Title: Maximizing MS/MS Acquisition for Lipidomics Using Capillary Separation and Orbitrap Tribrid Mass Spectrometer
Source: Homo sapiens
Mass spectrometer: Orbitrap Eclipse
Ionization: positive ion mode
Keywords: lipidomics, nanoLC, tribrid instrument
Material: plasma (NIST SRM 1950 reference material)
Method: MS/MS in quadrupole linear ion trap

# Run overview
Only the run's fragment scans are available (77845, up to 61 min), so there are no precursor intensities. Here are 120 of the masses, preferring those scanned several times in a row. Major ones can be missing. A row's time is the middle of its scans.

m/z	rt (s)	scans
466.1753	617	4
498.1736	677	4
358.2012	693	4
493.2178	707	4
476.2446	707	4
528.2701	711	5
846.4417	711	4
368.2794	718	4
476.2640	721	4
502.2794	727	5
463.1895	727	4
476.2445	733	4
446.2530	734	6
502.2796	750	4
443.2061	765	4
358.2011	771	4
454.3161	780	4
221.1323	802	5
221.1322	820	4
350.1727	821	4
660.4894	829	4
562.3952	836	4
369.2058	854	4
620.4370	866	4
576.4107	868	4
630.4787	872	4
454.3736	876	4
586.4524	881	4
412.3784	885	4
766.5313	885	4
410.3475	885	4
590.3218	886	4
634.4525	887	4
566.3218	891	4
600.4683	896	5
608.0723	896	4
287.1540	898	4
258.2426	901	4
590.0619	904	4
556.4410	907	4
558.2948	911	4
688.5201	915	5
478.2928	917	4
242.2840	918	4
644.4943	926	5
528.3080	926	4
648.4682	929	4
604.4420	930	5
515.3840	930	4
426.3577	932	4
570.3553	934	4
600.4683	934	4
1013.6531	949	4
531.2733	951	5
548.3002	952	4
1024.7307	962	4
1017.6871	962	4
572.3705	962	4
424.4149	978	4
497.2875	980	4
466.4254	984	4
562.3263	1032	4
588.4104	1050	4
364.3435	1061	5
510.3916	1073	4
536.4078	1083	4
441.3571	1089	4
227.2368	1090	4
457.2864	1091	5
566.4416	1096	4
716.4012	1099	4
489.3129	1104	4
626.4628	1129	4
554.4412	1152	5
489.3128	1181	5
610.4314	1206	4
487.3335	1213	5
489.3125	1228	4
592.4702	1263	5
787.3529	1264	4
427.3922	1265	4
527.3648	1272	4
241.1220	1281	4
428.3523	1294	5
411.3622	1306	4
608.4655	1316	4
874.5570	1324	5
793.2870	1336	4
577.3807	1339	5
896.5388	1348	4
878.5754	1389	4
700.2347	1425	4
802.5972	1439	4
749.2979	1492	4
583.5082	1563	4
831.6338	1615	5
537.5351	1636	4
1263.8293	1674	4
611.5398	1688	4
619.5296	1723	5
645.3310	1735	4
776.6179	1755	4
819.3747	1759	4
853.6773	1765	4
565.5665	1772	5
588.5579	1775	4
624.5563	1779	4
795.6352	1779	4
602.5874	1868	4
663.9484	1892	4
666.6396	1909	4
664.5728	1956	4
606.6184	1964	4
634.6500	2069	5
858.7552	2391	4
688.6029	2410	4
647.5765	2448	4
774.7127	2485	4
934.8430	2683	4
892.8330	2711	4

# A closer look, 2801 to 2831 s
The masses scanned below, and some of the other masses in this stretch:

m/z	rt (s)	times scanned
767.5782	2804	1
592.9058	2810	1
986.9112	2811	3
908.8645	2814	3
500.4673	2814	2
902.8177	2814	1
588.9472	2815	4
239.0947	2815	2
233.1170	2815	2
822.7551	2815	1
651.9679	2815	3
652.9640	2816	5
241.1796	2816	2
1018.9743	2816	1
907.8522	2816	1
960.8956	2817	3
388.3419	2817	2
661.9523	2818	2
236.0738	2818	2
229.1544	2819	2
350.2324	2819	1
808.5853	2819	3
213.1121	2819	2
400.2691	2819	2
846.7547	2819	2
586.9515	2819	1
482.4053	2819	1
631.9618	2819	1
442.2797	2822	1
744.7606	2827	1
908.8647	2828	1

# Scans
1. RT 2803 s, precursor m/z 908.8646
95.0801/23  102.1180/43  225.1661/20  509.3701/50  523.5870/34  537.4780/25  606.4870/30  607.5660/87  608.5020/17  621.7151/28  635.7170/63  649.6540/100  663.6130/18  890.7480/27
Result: Level 3: TG 54:0 | C57H110O6 | [M+NH4]+.
Peak assignments: 607.5660 C39H75O4+

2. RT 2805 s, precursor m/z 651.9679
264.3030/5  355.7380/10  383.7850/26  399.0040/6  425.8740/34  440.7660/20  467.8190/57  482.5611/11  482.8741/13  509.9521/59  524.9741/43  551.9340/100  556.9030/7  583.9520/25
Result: Likely inorganic or metal-containing ion. (p = 0.65)

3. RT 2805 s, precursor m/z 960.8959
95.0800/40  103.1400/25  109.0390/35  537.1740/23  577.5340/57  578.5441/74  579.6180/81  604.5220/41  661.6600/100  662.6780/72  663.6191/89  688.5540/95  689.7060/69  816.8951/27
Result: Ion formula probably C61H118NO6+.

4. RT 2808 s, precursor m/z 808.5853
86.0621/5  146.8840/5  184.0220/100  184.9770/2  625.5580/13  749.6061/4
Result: Ion formula probably C46H83NO8P+.

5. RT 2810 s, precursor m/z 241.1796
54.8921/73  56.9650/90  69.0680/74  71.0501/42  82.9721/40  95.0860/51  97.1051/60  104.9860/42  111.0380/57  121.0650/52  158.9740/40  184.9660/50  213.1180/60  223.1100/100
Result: No annotation.

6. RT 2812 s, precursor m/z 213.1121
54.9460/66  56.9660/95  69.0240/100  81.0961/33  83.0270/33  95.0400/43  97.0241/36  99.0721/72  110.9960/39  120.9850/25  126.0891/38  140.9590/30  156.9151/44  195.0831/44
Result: Ion formula probably C11H17O4+. This spectrum alone may not be enough to confirm it. Some main peaks are unassigned, so the spectrum may be mixed.

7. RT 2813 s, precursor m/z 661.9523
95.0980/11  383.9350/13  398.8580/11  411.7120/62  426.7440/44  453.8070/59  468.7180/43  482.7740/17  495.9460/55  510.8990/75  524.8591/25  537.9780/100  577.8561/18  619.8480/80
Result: Likely inorganic or metal-containing ion. (p = 0.65)

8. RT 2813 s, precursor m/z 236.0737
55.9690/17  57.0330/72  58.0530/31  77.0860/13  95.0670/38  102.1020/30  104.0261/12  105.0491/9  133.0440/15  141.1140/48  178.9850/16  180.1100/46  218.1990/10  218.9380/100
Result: Ion formula probably C12H14NO2S+. A better scan would help confirm this. Some main peaks are unassigned, so the spectrum may be mixed.

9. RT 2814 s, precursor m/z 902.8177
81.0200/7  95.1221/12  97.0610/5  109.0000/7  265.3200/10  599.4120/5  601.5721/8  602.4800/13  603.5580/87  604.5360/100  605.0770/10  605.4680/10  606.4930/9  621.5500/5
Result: Composition C57H108NO6+; not identified further. Some main peaks are unassigned, so the spectrum may be mixed.

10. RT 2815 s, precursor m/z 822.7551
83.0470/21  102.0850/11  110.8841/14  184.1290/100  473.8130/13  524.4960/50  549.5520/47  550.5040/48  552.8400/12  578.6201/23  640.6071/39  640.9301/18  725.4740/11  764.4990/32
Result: Ion formula probably C51H100NO6+. Some main peaks are unassigned, so the spectrum may be mixed.

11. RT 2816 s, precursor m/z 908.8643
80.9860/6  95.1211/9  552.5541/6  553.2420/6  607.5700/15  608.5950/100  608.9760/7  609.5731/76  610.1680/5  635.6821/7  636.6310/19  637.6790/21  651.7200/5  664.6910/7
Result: Composition C57H114NO6+; not identified further.

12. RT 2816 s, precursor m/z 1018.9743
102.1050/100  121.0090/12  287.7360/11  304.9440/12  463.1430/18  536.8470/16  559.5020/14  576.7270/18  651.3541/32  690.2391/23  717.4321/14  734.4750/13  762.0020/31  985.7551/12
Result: Ion formula probably C65H128NO6+. Some main peaks are unassigned, so the spectrum may be mixed.

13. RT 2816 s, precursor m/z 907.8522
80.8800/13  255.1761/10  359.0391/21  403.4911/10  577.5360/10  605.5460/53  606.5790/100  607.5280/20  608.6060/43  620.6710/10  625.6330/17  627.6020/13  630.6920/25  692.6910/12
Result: Ion formula probably C57H112NO6+. What was isolated is the M+1 isotope of that ion.

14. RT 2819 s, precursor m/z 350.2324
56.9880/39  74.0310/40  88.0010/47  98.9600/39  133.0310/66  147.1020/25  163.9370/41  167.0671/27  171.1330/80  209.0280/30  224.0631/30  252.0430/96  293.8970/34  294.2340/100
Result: Ion formula probably C20H32NO4+. Some main peaks are unassigned, so the spectrum may be mixed.

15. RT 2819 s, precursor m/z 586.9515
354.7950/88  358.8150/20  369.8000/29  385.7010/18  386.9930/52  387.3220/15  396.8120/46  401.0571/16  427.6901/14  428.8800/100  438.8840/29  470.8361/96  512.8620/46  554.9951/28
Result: Likely inorganic or metal-containing ion. (p = 0.65)

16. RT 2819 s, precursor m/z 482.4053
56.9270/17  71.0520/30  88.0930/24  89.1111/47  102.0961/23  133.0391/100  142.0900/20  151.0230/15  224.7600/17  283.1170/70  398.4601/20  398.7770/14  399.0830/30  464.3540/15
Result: No confident match or formula.

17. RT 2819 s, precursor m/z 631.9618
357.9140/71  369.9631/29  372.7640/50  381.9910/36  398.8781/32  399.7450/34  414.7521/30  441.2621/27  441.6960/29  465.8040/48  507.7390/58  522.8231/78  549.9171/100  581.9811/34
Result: Likely inorganic or metal-containing ion. (p = 0.65)

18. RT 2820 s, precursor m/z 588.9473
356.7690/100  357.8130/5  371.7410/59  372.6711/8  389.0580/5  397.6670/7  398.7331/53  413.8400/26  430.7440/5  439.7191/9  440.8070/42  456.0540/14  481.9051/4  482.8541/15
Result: Likely inorganic or metal-containing ion. (p = 0.65)

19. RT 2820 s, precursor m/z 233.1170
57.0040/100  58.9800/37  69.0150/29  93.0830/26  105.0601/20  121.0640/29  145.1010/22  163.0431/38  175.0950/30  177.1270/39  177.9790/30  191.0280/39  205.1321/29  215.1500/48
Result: Not annotated.

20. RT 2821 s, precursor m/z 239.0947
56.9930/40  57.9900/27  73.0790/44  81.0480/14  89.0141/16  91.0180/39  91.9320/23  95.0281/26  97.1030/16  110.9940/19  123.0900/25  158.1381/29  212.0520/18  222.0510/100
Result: No confident match or formula.

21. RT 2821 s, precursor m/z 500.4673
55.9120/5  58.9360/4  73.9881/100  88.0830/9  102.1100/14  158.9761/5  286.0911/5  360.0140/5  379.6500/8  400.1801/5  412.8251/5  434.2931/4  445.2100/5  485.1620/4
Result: Ion formula probably C30H62NO4+. (p = 0.53).
Peak assignments: 73.9881 CNO3+

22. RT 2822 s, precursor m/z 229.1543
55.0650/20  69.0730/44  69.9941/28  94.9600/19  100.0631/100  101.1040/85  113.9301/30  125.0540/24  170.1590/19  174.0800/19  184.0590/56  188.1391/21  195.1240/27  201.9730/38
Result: Ion formula probably C11H21N2O3+. A better scan would help confirm this. Some main peaks are unassigned, so the spectrum may be mixed.

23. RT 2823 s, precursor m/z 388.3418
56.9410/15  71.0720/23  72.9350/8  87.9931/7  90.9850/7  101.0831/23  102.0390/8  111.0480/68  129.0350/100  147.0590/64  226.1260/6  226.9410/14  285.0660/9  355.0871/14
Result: Ion formula probably C22H46NO4+. A better scan would help confirm this. Some main peaks are unassigned, so the spectrum may be mixed.

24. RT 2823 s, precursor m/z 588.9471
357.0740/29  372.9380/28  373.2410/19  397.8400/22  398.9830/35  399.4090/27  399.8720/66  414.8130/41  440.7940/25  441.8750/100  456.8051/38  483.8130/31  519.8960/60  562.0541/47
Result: Likely inorganic or metal-containing ion. (p = 0.65)

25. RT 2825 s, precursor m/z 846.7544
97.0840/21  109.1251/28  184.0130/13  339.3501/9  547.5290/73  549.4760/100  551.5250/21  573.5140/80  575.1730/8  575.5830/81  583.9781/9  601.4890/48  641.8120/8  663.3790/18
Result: Ion formula probably C53H100NO6+.

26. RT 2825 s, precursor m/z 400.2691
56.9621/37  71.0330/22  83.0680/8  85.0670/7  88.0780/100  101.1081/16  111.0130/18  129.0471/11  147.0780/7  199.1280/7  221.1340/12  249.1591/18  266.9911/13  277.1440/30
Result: Ion formula probably C21H38NO6+. A better scan would help confirm this. Some main peaks are unassigned, so the spectrum may be mixed.

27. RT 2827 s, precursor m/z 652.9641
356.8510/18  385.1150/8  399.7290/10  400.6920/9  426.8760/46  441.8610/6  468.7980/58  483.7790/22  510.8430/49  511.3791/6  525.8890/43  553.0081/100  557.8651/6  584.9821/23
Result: Likely inorganic or metal-containing ion. (p = 0.65)

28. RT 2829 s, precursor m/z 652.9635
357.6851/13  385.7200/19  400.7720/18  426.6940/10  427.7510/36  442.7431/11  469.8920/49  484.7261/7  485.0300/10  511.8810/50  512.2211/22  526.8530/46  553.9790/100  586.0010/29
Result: Likely inorganic or metal-containing ion. (p = 0.65)

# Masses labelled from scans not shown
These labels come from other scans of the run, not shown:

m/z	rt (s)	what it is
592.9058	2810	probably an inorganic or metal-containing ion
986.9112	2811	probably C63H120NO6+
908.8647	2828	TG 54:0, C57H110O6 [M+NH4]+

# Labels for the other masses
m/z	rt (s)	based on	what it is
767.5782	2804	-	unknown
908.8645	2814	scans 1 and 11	TG 54:0, C57H110O6 [M+NH4]+
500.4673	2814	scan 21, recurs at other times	tentatively C30H62NO4+ (perhaps background, or a peak's tail)
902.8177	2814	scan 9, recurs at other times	probably C57H108NO6+ (the spectrum may be mixed) (perhaps background, or a peak's tail)
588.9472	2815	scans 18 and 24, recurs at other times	probably an inorganic or metal-containing ion (perhaps background, or a peak's tail)
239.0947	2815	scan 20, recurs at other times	unknown (perhaps background, or a peak's tail)
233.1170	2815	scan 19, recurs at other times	unknown (perhaps background, or a peak's tail)
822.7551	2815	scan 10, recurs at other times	tentatively C51H100NO6+ (the spectrum may be mixed) (perhaps background, or a peak's tail)
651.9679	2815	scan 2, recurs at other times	probably an inorganic or metal-containing ion (perhaps background, or a peak's tail)
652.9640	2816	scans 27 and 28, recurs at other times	probably an inorganic or metal-containing ion (perhaps background, or a peak's tail)
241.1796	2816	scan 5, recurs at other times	unknown (perhaps background, or a peak's tail)
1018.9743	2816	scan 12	tentatively C65H128NO6+ (the spectrum may be mixed)
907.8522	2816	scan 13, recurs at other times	perhaps an isotope peak of C57H112NO6+ (perhaps background, or a peak's tail)
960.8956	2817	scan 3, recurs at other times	tentatively C61H118NO6+ (perhaps background, or a peak's tail)
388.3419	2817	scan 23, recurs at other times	tentatively C22H46NO4+ (the spectrum may be mixed) (perhaps background, or a peak's tail)
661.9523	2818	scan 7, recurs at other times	probably an inorganic or metal-containing ion (perhaps background, or a peak's tail)
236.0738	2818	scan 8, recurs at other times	tentatively C12H14NO2S+ (the spectrum may be mixed) (perhaps background, or a peak's tail)
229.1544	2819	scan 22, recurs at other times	tentatively C11H21N2O3+ (the spectrum may be mixed) (perhaps background, or a peak's tail)
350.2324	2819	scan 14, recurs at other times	tentatively C20H32NO4+ (the spectrum may be mixed) (perhaps background, or a peak's tail)
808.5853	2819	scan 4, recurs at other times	tentatively C46H83NO8P+ (perhaps background, or a peak's tail)
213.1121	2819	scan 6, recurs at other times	tentatively C11H17O4+ (the spectrum may be mixed) (perhaps background, or a peak's tail)
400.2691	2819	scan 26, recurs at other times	tentatively C21H38NO6+ (the spectrum may be mixed) (perhaps background, or a peak's tail)
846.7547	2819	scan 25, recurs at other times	tentatively C53H100NO6+ (perhaps background, or a peak's tail)
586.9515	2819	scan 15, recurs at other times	probably an inorganic or metal-containing ion (perhaps background, or a peak's tail)
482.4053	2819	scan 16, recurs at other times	unknown (perhaps background, or a peak's tail)
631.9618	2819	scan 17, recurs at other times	probably an inorganic or metal-containing ion (perhaps background, or a peak's tail)
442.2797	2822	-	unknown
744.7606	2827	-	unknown